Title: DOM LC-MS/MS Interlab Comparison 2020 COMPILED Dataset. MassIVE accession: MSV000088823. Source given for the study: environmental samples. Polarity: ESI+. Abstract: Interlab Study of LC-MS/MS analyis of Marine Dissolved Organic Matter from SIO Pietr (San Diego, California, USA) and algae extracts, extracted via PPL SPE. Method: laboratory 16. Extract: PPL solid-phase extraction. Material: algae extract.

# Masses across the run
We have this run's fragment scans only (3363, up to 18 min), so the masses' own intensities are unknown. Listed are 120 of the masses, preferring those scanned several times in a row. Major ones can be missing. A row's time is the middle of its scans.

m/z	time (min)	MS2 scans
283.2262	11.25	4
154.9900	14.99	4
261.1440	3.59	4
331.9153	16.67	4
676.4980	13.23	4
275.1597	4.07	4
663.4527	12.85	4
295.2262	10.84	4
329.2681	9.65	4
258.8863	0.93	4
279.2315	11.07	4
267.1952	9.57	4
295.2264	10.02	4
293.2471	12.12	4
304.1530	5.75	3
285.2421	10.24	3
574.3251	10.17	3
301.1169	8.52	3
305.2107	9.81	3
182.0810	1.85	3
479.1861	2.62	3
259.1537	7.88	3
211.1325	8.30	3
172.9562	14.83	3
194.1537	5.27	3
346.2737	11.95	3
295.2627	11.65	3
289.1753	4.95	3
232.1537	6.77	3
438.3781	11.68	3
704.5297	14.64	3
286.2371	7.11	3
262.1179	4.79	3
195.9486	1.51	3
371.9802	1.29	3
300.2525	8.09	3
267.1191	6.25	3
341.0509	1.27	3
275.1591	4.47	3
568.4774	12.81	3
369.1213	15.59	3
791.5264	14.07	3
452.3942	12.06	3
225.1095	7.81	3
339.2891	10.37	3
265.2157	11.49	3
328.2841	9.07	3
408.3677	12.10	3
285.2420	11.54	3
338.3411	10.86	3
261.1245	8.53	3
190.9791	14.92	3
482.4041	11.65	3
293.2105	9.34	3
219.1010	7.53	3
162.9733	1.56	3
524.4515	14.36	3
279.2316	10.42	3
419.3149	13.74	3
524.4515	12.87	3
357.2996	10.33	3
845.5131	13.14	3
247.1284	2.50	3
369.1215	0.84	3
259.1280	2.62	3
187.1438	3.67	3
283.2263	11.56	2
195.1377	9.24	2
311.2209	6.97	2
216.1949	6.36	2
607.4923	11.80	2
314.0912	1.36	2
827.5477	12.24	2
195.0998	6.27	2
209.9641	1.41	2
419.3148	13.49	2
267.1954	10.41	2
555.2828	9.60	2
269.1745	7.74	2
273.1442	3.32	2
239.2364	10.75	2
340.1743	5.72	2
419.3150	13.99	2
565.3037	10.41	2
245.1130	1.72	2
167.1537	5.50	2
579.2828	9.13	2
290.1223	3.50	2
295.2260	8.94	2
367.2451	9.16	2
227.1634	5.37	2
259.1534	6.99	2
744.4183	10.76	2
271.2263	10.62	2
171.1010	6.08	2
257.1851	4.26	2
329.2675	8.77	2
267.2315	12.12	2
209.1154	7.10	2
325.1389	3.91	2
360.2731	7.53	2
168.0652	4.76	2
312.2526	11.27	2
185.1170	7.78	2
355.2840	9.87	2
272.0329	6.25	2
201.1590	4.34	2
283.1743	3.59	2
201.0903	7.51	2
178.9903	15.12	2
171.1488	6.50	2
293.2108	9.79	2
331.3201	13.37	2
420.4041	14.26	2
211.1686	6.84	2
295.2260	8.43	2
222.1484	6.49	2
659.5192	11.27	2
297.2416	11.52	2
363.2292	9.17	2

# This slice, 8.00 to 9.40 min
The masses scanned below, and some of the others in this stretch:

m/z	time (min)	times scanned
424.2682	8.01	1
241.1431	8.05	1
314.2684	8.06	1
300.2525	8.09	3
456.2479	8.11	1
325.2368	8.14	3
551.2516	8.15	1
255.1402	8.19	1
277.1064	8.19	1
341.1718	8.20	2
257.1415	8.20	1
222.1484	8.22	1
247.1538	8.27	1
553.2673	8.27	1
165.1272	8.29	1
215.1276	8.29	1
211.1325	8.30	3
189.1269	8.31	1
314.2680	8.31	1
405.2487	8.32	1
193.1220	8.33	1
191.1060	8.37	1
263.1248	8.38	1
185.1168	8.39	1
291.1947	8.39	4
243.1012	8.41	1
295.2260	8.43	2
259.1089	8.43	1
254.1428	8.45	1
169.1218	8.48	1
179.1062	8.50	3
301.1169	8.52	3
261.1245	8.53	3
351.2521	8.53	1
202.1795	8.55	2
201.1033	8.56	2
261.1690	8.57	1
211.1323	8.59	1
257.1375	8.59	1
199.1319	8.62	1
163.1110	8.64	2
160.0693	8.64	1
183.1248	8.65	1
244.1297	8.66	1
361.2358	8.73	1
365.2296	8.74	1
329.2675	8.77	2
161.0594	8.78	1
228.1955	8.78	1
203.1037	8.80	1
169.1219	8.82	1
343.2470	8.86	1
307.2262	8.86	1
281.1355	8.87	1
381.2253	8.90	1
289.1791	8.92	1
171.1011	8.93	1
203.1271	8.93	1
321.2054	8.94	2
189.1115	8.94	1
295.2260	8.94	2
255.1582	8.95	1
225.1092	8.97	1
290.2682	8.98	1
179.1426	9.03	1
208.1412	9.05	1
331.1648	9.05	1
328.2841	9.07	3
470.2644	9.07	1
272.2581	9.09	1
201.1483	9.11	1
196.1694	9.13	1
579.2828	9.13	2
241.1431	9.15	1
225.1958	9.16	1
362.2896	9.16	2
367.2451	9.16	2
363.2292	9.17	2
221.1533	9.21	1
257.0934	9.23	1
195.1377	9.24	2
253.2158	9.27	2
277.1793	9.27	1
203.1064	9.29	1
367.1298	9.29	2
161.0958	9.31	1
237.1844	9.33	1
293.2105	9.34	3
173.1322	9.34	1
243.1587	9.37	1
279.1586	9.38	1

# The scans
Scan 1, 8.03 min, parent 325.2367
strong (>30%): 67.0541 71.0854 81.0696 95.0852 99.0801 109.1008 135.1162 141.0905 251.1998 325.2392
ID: A weak lead: MG 16:2;O, C19H34O5, [M+H-H2O]+. Confidence 0.51.
Peak formulas, by exact mass:
325.2392 precursor
251.1998 C16H27O2+ (C3H6O2 lost)
141.0905 C8H13O2+
135.1162 C10H15+
109.1008 C8H13+
99.0801 C6H11O+
95.0852 C7H11+
81.0696 C6H9+
71.0854 C5H11+
67.0541 C5H7+

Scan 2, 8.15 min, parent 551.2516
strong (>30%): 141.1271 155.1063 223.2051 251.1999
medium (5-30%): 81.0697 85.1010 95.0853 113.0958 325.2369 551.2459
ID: Small ions: 155.1063 C9H15O2+, 141.1271 C9H17O+, 113.0958 C7H13O+, 95.0853 C7H11+, 85.1010 C6H13+, 81.0697 C6H9+. Formula candidates: C25H43O11S+, score 0.10.

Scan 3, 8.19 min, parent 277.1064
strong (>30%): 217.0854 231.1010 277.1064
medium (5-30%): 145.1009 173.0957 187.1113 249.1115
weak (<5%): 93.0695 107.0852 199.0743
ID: Ion formula C15H17O5+; adduct and structure open. Confidence 1.00.
Peak formulas, by exact mass:
277.1064 precursor
249.1115 C14H17O4+ (CO lost)
231.1010 C14H15O3+ (CH2O2 lost)
217.0854 C13H13O3+ (C2H4O2 lost)
187.1113 C13H15O+ (C2H2O4 lost)
173.0957 C12H13O+
145.1009 C11H13+

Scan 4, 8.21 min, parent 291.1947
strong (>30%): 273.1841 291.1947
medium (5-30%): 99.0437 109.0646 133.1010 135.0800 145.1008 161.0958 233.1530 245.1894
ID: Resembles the [M+H-2H2O]+ spectrum of FA 18:2;O3 (m/z 293.2111); the precursor differs by -H2. That gives C18H27O3+. Treat the relationship as a lead only.
Peak formulas, by exact mass:
291.1947 precursor
273.1841 C18H25O2+ (H2O lost)
245.1894 C17H25O+ (CH2O2 lost)
161.0958 C11H13O+
145.1008 C11H13+
135.0800 C9H11O+
133.1010 C10H13+
109.0646 C7H9O+

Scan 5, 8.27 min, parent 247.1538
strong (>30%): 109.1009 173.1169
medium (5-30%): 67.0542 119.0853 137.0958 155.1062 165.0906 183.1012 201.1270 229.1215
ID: Tentatively dimethyl 2-hydroxydecanedioate, COC(=O)CCCCCCCC(O)C(=O)OC or a related isomer (C12H22O5, [M+H]+). Confidence 0.51.
Peak formulas, by exact mass:
183.1012 C10H15O3+
173.1169 C9H17O3+ (C3H6O2 lost)
165.0906 C10H13O2+
155.1062 C9H15O2+ (C3H8O3 lost)
137.0958 C9H13O+
119.0853 C9H11+
109.1009 C8H13+
67.0542 C5H7+
Ranked candidates for C12H22O5 [M+H]+:
dimethyl 2-hydroxydecanedioate, COC(=O)CCCCCCCC(O)C(=O)OC: 0.24
not listed: 0.76

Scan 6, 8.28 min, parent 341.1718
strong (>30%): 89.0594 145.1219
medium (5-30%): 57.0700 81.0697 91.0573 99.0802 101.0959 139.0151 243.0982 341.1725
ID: Tentative composition C14H30O7P+. Confidence 0.75.
Peak formulas, by exact mass:
341.1725 precursor
243.0982 C8H20O6P+ (C6H10O lost)
145.1219 C8H17O2+
139.0151 C3H8O4P+
101.0959 C6H13O+
99.0802 C6H11O+
89.0594 C4H9O2+
81.0697 C6H9+
57.0700 C4H9+

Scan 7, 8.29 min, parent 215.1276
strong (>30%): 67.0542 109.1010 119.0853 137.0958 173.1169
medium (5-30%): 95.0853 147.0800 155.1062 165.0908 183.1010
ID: C11H19O4+; most likely C11H18O4 as [M+H]+. No structure assigned. Confidence 0.87.
Peak formulas, by exact mass:
183.1010 C10H15O3+ (CH4O lost)
173.1169 C9H17O3+ (C2H2O lost)
165.0908 C10H13O2+
155.1062 C9H15O2+ (C2H4O2 lost)
147.0800 C10H11O+
137.0958 C9H13O+ (C2H6O3 lost)
119.0853 C9H11+
109.1010 C8H13+
95.0853 C7H11+
67.0542 C5H7+

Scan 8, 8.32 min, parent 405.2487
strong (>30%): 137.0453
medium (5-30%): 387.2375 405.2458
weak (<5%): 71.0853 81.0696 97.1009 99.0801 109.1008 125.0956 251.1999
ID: C21H33N4O4+; most likely C21H32N4O4 as [M+H]+. No structure assigned. Confidence 0.80.
Peak formulas, by exact mass:
405.2458 precursor
387.2375 C21H31N4O3+ (H2O lost)
137.0453 C5H5N4O+
Ranked candidates for C21H32N4O4 [M+H]+:
O=C(O)CCCCCCCCCCCCCCC(=O)n1cnc2c(=O)[nH]cnc21 (in silico): 0.07
CCCCCCC(C(=O)CCCCCCCC(=O)O)n1cnc2c(=O)[nH]cnc21 (in silico): 0.03
not listed: 0.90

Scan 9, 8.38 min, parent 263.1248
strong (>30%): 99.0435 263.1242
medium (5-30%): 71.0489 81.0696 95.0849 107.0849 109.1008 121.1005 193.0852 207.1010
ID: C13H20NaO4+; most likely C13H20O4 as [M+Na]+. No structure assigned. Confidence 0.99.
Peak formulas, by exact mass:
263.1242 precursor
207.1010 C12H15O3+
193.0852 C11H13O3+
121.1005 C9H13+
109.1008 C8H13+
107.0849 C8H11+
99.0435 C5H7O2+
95.0849 C7H11+
81.0696 C6H9+
71.0489 C4H7O+

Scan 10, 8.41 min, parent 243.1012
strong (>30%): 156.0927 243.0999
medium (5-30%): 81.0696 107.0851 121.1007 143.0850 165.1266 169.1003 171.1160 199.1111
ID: Ion formula C15H15O3+; adduct and structure open. Confidence 1.00.
Peak formulas, by exact mass:
243.0999 precursor
199.1111 C14H15O+ (CO2 lost)
171.1160 C13H15+ (C2O3 lost)
169.1003 C13H13+ (C2H2O3 lost)
156.0927 C12H12+•
143.0850 C11H11+
107.0851 C8H11+
81.0696 C6H9+

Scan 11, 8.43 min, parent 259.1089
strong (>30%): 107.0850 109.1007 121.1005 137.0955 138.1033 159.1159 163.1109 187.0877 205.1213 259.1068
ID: Tentative composition C13H20ClO3+. Confidence 0.59.
Peak formulas, by exact mass:
259.1068 precursor
205.1213 C13H17O2+
187.0877 C10H16ClO+ (C3H4O2 lost)
163.1109 C11H15O+ (C2H5ClO2 lost)
159.1159 C12H15+
137.0955 C9H13O+
121.1005 C9H13+
109.1007 C8H13+
107.0850 C8H11+

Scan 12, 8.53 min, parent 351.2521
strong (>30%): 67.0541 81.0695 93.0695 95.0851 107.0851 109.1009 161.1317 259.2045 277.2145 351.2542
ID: A weak lead: MG 18:4, C21H34O4, [M+H]+. Confidence 0.54.
Peak formulas, by exact mass:
351.2542 precursor
277.2145 C18H29O2+ (C3H6O2 lost)
259.2045 C18H27O+ (C3H8O3 lost)
161.1317 C12H17+
109.1009 C8H13+
107.0851 C8H11+
95.0851 C7H11+
93.0695 C7H9+
81.0695 C6H9+
67.0541 C5H7+

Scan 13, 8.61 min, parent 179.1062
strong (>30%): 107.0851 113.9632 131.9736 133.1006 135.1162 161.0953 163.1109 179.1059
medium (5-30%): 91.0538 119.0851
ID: Ion formula C11H15O2+; adduct and structure open. This scan alone may not settle the call. Confidence 0.98.
Peak formulas, by exact mass:
179.1059 precursor
161.0953 C11H13O+ (H2O lost)
135.1162 C10H15+ (CO2 lost)
133.1006 C10H13+ (CH2O2 lost)
119.0851 C9H11+ (C2H4O2 lost)
107.0851 C8H11+ (C3H4O2 lost)
91.0538 C7H7+ (C4H8O2 lost)

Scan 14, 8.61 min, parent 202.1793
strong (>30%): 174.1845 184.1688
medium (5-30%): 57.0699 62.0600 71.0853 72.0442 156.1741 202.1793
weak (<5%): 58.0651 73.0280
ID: C11H24NO2+; most likely C11H23NO2 as [M+H]+. No structure assigned. Confidence 0.99.
Peak formulas, by exact mass:
202.1793 precursor
184.1688 C11H22NO+ (H2O lost)
174.1845 C10H24NO+ (CO lost)
156.1741 C10H22N+ (CH2O2 lost)
72.0442 C3H6NO+
71.0853 C5H11+
62.0600 C2H8NO+
57.0699 C4H9+
Ranked candidates for C11H23NO2 [M+H]+:
CCCCCCCCN(C=O)CCO (in silico): 0.19
not listed: 0.81

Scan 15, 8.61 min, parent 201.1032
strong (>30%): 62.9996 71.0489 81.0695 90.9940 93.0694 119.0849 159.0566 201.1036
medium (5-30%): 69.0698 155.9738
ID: Tentative composition C11H18ClO+. Confidence 0.77.
Peak formulas, by exact mass:
201.1036 precursor
159.0566 C8H12ClO+ (C3H6 lost)
119.0849 C9H11+
93.0694 C7H9+
90.9940 C3H4ClO+
81.0695 C6H9+
71.0489 C4H7O+
69.0698 C5H9+
62.9996 C2H4Cl+

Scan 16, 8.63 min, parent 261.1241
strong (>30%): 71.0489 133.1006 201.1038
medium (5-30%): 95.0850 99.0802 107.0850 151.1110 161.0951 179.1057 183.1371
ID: Mass differences fit C2H4O2 to 201.1038. Formula candidates: C12H22O4P+, score 0.64. Top candidate: [M+H]+ of C12H21O4P. If C12H22O4P+: fragments: 161.0951 C11H13O+, 151.1110 C10H15O+, 133.1006 C10H13+, 107.0850 C8H11+, 99.0802 C6H11O+, 95.0850 C7H11+, 71.0489 C4H7O+.

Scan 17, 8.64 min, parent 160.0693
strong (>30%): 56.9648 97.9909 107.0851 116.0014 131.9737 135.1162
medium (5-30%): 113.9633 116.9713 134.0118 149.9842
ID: No annotation.

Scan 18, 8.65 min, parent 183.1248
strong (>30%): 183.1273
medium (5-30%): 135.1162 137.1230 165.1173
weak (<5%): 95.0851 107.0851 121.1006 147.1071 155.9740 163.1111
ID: Small ions: 135.1162 C10H15+, 121.1006 C9H13+, 107.0851 C8H11+.

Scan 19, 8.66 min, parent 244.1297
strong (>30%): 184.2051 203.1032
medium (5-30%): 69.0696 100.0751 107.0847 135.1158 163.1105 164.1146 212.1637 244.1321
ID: Small ions: 135.1158 C10H15+, 107.0847 C8H11+, 69.0696 C5H9+.

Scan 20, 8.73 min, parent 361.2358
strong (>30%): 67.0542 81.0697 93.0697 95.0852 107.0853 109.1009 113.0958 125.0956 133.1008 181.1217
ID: Tentative composition C22H33O4+. Confidence 0.87.
Peak formulas, by exact mass:
181.1217 C11H17O2+
133.1008 C10H13+
125.0956 C8H13O+
113.0958 C7H13O+
109.1009 C8H13+
107.0853 C8H11+
95.0852 C7H11+
93.0697 C7H9+
81.0697 C6H9+
67.0542 C5H7+

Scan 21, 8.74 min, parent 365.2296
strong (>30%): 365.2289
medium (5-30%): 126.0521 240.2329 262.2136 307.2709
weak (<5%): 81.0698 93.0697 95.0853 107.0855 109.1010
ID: C19H34NaO5+; most likely C19H34O5 as [M+Na]+. No structure assigned. This ion alone may not settle the call. Confidence 0.81.
Peak formulas, by exact mass:
365.2289 precursor
109.1010 C8H13+
107.0855 C8H11+
95.0853 C7H11+
93.0697 C7H9+
81.0698 C6H9+

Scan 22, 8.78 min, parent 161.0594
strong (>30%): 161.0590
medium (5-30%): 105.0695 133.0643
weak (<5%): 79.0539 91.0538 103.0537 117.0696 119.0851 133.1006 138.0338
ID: Ion formula C10H9O2+; adduct and structure open. Confidence 1.00.
Peak formulas, by exact mass:
161.0590 precursor
133.0643 C9H9O+ (CO lost)
117.0696 C9H9+ (CO2 lost)
105.0695 C8H9+ (C2O2 lost)
103.0537 C8H7+ (C2H2O2 lost)
91.0538 C7H7+ (C3H2O2 lost)
79.0539 C6H7+ (C4H2O2 lost)

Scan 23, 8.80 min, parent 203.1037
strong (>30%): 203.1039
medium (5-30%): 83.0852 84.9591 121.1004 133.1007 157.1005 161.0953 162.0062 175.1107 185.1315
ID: Ion formula C11H16NaO2+; adduct and structure open. This ion alone may not settle the call. Confidence 0.97.
Peak formulas, by exact mass:
203.1039 precursor
161.0953 C11H13O+
133.1007 C10H13+ (CH3NaO2 lost)
121.1004 C9H13+ (C2H3NaO2 lost)
83.0852 C6H11+

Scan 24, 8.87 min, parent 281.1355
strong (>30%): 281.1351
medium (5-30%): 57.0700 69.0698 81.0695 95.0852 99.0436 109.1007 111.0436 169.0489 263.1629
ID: Ion formula C13H22NaO5+; adduct and structure open. This ion alone may not settle the call. Confidence 0.95.
Peak formulas, by exact mass:
281.1351 precursor
169.0489 C8H9O4+
111.0436 C6H7O2+
109.1007 C8H13+
99.0436 C5H7O2+
95.0852 C7H11+
81.0695 C6H9+
69.0698 C5H9+
57.0700 C4H9+

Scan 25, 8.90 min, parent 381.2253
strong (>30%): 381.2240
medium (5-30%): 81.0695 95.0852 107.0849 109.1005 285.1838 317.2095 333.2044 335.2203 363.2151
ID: Ion formula C21H33O6+; adduct and structure open. Confidence 0.99.
Peak formulas, by exact mass:
381.2240 precursor
363.2151 C21H31O5+ (H2O lost)
335.2203 C20H31O4+ (CH2O2 lost)
333.2044 C20H29O4+ (CH4O2 lost)
317.2095 C20H29O3+ (CH2O2 + H2O lost)
285.1838 C19H25O2+
109.1005 C8H13+
107.0849 C8H11+
95.0852 C7H11+
81.0695 C6H9+

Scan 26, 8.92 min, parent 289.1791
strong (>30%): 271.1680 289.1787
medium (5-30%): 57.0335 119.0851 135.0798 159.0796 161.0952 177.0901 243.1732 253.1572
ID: Ion formula C18H25O3+; adduct and structure open. Confidence 0.99.
Peak formulas, by exact mass:
289.1787 precursor
271.1680 C18H23O2+ (H2O lost)
253.1572 C18H21O+ (2 H2O lost)
243.1732 C17H23O+ (CH2O2 lost)
177.0901 C11H13O2+
161.0952 C11H13O+
159.0796 C11H11O+
135.0798 C9H11O+
119.0851 C9H11+
57.0335 C3H5O+

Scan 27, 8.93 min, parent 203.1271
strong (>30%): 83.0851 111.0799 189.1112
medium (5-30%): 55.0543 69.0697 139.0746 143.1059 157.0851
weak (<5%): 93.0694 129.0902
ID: Tentatively 8-ethoxy-8-oxooctanoic acid, CCOC(=O)CCCCCCC(=O)O (C10H18O4, [M+H]+). Confidence 0.67. Likely class: Fatty Acyls.
Peak formulas, by exact mass:
189.1112 C9H17O4+ (CH2 lost)
157.0851 C8H13O3+ (C2H6O lost)
143.1059 C8H15O2+ (C2H4O2 lost)
139.0746 C8H11O2+
129.0902 C7H13O2+ (C3H6O2 lost)
111.0799 C7H11O+ (C3H8O3 lost)
93.0694 C7H9+
83.0851 C6H11+
69.0697 C5H9+
55.0543 C4H7+
Ranked candidates for C10H18O4 [M+H]+:
8-ethoxy-8-oxooctanoic acid, CCOC(=O)CCCCCCC(=O)O: 0.67
Sebacic acid, O=C(O)CCCCCCCCC(=O)O: 0.04
not listed: 0.29

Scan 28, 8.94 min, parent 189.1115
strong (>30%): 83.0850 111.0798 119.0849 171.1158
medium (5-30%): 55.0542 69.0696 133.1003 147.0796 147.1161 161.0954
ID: C9H17O4+; most likely C9H16O4 as [M+H]+. No structure assigned. Confidence 0.97.
Peak formulas, by exact mass:
111.0798 C7H11O+ (C2H6O3 lost)
83.0850 C6H11+
69.0696 C5H9+
55.0542 C4H7+
Ranked candidates for C9H16O4 [M+H]+:
Suberic acid monomethyl ester, COC(=O)CCCCCCC(=O)O: 0.08
Azelaic acid, O=C(O)CCCCCCCC(=O)O: 0.04
not listed: 0.88

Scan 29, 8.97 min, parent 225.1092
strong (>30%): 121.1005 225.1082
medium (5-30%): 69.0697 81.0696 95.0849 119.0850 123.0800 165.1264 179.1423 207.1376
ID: Appears at about the same time as scan 27, and the two masses fit one molecule, C10H18O4, as [M+H]+ there and [M+Na]+ here. That would make the ion C10H18NaO4+.
Peak formulas, by exact mass:
225.1082 precursor
123.0800 C8H11O+
121.1005 C9H13+
119.0850 C9H11+
95.0849 C7H11+
81.0696 C6H9+
69.0697 C5H9+

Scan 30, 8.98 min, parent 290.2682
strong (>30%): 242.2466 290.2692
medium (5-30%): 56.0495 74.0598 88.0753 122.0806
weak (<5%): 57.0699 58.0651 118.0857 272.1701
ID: C16H36NO3+; most likely C16H35NO3 as [M+H]+. No structure assigned. Confidence 0.86. Likely class: Organonitrogen compounds.
Peak formulas, by exact mass:
290.2692 precursor
242.2466 C15H32NO+ (CH4O2 lost)
122.0806 C4H12NO3+
118.0857 C5H12NO2+
88.0753 C4H10NO+
74.0598 C3H8NO+
58.0651 C3H8N+
57.0699 C4H9+
56.0495 C3H6N+
Ranked candidates for C16H35NO3 [M+H]+:
N,N-bis(2-hydroxyethyl)dodecan-1-amine oxide, CCCCCCCCCCCC[N+]([O-])(CCO)CCO: 0.49
not listed: 0.51

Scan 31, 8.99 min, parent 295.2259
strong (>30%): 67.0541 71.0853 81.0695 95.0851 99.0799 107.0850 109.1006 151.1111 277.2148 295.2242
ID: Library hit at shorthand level: FA 18:3;O | C18H30O3 | [M+H]+. Compound class: fatty acid.
Peak formulas, by exact mass:
295.2242 precursor
277.2148 C18H29O2+ (H2O lost)
151.1111 C10H15O+
109.1006 C8H13+
107.0850 C8H11+
99.0799 C6H11O+
95.0851 C7H11+
81.0695 C6H9+
71.0853 C5H11+
67.0541 C5H7+

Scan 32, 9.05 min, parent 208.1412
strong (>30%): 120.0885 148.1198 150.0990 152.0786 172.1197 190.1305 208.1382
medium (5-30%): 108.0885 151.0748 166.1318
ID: Ion formula C13H19O2+; adduct and structure open. What was isolated is the M+1 isotope of that ion.

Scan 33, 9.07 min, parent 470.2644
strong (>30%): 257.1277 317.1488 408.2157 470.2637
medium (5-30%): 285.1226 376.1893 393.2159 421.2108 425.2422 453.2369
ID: Ion formula C26H36N3O5+; adduct and structure open. Confidence 0.92.
Peak formulas, by exact mass:
470.2637 precursor
453.2369 C26H33N2O5+ (NH3 lost)
425.2422 C25H33N2O4+ (CH3NO lost)
421.2108 C25H29N2O4+
408.2157 C25H30NO4+ (CH6N2O lost)
393.2159 C24H29N2O3+ (C2H7NO2 lost)
376.1893 C24H26NO3+
317.1488 C17H21N2O4+
285.1226 C16H17N2O3+
257.1277 C15H17N2O2+

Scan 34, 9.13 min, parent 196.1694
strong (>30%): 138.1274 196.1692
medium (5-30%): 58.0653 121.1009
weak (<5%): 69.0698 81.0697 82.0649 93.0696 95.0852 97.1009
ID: Ion formula C12H22NO+; adduct and structure open. Confidence 1.00.
Peak formulas, by exact mass:
196.1692 precursor
138.1274 C9H16N+ (C3H6O lost)
121.1009 C9H13+ (C3H9NO lost)
95.0852 C7H11+
58.0653 C3H8N+

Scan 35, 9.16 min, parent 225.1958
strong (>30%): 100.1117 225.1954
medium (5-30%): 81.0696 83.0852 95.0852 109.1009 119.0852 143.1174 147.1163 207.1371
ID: C13H25N2O+; most likely C13H24N2O as [M+H]+. No structure assigned. Confidence 0.96.
Peak formulas, by exact mass:
225.1954 precursor
147.1163 C11H15+
143.1174 C7H15N2O+ (C6H10 lost)
119.0852 C9H11+
109.1009 C8H13+
100.1117 C6H14N+
95.0852 C7H11+
83.0852 C6H11+
81.0696 C6H9+
Ranked candidates for C13H24N2O [M+H]+:
Dicyclohexylurea, O=C(NC1CCCCC1)NC1CCCCC1: 0.10
not listed: 0.90

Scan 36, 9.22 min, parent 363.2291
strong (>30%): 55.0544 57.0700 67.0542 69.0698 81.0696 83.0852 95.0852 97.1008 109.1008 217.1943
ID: Formula candidates: C18H36O5P+, score 0.55. Top candidate: [M+H]+ of C18H35O5P. If C18H36O5P+: fragment formulas: 217.1943 C16H25+, 109.1008 C8H13+, 97.1008 C7H13+, 95.0852 C7H11+, 83.0852 C6H11+, 81.0696 C6H9+, 69.0698 C5H9+, 67.0542 C5H7+, 57.0700 C4H9+, 55.0544 C4H7+.

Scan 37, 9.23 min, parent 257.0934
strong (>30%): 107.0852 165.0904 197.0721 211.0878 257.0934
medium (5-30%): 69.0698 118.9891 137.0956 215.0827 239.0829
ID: Ion formula C13H18ClO3+; adduct and structure open. Confidence 0.94.
Peak formulas, by exact mass:
257.0934 precursor
239.0829 C13H16ClO2+ (H2O lost)
215.0827 C11H16ClO2+ (C2H2O lost)
211.0878 C12H16ClO+ (CH2O2 lost)
197.0721 C11H14ClO+ (C2H4O2 lost)
165.0904 C10H13O2+ (C3H5ClO lost)
137.0956 C9H13O+
118.9891 C4H4ClO2+
107.0852 C8H11+
69.0698 C5H9+

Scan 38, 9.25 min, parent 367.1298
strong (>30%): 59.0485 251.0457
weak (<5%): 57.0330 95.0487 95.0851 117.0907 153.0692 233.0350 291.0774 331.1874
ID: C18H24O6P+; most likely C18H23O6P as [M+H]+. No structure assigned. Confidence 0.98. Likely class: Organic phosphoric acids and derivatives.
Peak formulas, by exact mass:
251.0457 C12H12O4P+
59.0485 C3H7O+

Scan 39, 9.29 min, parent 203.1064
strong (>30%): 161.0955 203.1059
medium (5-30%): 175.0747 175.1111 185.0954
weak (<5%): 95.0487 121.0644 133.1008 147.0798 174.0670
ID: Ion formula C13H15O2+; adduct and structure open. Confidence 0.97.
Peak formulas, by exact mass:
203.1059 precursor
185.0954 C13H13O+ (H2O lost)
175.1111 C12H15O+ (CO lost)
175.0747 C11H11O2+ (C2H4 lost)
174.0670 C11H10O2+•
161.0955 C11H13O+ (C2H2O lost)
147.0798 C10H11O+ (C3H4O lost)
133.1008 C10H13+ (C3H2O2 lost)
121.0644 C8H9O+ (C5H6O lost)
95.0487 C6H7O+

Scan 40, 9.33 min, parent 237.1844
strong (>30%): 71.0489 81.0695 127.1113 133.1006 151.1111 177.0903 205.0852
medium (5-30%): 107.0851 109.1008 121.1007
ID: Ion formula C15H25O2+; adduct and structure open. Confidence 1.00.
Peak formulas, by exact mass:
151.1111 C10H15O+ (C5H10O lost)
133.1006 C10H13+
127.1113 C8H15O+
121.1007 C9H13+
109.1008 C8H13+
107.0851 C8H11+
81.0695 C6H9+
71.0489 C4H7O+

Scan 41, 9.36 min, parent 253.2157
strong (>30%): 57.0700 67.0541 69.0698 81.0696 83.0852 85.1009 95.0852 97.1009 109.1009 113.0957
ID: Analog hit: FA 18:1 | [M+H]+ | delta -30.0470 | -C2H6. That gives C16H28O2 ([M+H]+). Treat the relationship as a lead only.
Peak formulas, by exact mass:
113.0957 C7H13O+
109.1009 C8H13+
97.1009 C7H13+
95.0852 C7H11+
85.1009 C6H13+
83.0852 C6H11+
81.0696 C6H9+
69.0698 C5H9+
67.0541 C5H7+
57.0700 C4H9+

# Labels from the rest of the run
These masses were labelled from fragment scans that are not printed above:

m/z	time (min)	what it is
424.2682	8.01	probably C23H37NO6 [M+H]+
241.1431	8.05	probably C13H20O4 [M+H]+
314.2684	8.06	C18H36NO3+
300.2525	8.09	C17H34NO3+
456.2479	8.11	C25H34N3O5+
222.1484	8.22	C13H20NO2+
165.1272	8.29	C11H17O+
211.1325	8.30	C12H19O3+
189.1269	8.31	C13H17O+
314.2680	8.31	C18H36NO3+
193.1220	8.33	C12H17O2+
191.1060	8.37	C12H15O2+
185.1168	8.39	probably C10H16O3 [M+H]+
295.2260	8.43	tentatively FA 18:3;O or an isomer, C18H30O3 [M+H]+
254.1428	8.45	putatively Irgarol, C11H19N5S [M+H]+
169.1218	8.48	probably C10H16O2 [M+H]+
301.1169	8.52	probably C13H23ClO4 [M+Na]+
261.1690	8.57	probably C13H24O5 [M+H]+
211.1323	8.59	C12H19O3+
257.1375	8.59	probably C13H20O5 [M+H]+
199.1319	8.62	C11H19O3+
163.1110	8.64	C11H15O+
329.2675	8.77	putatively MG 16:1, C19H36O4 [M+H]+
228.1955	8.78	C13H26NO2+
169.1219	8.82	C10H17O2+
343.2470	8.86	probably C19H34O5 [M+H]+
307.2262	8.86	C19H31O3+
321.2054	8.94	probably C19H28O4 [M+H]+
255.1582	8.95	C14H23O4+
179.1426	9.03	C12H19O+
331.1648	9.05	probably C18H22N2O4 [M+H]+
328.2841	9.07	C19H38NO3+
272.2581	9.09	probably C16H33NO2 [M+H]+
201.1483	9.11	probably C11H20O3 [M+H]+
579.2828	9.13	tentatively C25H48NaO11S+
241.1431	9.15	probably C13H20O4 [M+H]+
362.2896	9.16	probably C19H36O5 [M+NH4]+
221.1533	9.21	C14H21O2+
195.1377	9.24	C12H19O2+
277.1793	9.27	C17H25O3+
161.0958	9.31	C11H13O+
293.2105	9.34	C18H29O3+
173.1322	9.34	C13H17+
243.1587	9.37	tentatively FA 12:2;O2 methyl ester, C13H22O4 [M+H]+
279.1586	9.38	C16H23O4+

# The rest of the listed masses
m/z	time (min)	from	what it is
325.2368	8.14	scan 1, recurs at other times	tentatively MG 16:2;O, C19H34O5 [M+H-H2O]+ (perhaps background, or a peak's tail)
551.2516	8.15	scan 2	no label
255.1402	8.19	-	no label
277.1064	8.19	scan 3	C15H17O5+
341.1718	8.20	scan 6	tentatively C14H30O7P+
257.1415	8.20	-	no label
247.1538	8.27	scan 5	tentatively dimethyl 2-hydroxydecanedioate or an isomer, C12H22O5 [M+H]+
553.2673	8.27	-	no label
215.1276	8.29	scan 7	probably C11H18O4 [M+H]+
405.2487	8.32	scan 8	probably C21H32N4O4 [M+H]+
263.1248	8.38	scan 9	probably C13H20O4 [M+Na]+
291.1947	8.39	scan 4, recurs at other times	C18H27O3+ (perhaps background, or a peak's tail)
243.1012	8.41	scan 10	C15H15O3+
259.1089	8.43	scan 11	tentatively C13H20ClO3+
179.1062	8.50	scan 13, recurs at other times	probably C11H15O2+ (perhaps background, or a peak's tail)
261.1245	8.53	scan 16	no label
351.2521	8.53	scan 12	tentatively MG 18:4, C21H34O4 [M+H]+
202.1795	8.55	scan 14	probably C11H23NO2 [M+H]+
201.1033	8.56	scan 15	tentatively C11H18ClO+
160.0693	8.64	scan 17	no label
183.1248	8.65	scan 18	no label
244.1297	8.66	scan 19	no label
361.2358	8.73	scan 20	tentatively C22H33O4+
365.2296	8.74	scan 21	probably C19H34O5 [M+Na]+
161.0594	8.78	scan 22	C10H9O2+
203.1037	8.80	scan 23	probably C11H16NaO2+
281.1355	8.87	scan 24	probably C13H22NaO5+
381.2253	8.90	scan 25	C21H33O6+
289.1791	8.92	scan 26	C18H25O3+
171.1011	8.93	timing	probably [M+H-H2O]+ of the molecule that gives 189.1115 (C9H16O4)
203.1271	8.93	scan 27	tentatively 8-ethoxy-8-oxooctanoic acid, C10H18O4 [M+H]+
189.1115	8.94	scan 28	probably C9H16O4 [M+H]+
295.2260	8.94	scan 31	putatively FA 18:3;O, C18H30O3 [M+H]+
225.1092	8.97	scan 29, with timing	probably [M+Na]+ of the molecule that gives 203.1271 (tentatively 8-ethoxy-8-oxooctanoic acid)
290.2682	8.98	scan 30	probably C16H35NO3 [M+H]+
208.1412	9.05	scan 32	perhaps an isotope peak of C13H19O2+
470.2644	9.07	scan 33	C26H36N3O5+
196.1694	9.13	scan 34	C12H22NO+
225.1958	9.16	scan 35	probably C13H24N2O [M+H]+
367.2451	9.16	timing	probably [M+Na]+ of the molecule that gives 362.2896 (C19H36O5)
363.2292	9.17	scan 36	no label
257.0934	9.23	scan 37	C13H18ClO3+
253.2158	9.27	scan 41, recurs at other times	probably C16H28O2 [M+H]+ (perhaps background, or a peak's tail)
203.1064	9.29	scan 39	C13H15O2+
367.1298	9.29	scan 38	probably C18H23O6P [M+H]+
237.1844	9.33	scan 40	C15H25O2+

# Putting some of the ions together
- At 8.93 min, 2 masses probably come from one molecule, tentatively 8-ethoxy-8-oxooctanoic acid (C10H18O4): 203.1271 [M+H]+ and 225.1092 [M+Na]+.
- At 8.94 min, 2 masses probably come from one molecule, C9H16O4: 189.1115 [M+H]+ and 171.1011 [M+H-H2O]+.
- At 9.16 min, 2 masses probably come from one molecule, C19H36O5: 362.2896 [M+NH4]+ and 367.2451 [M+Na]+.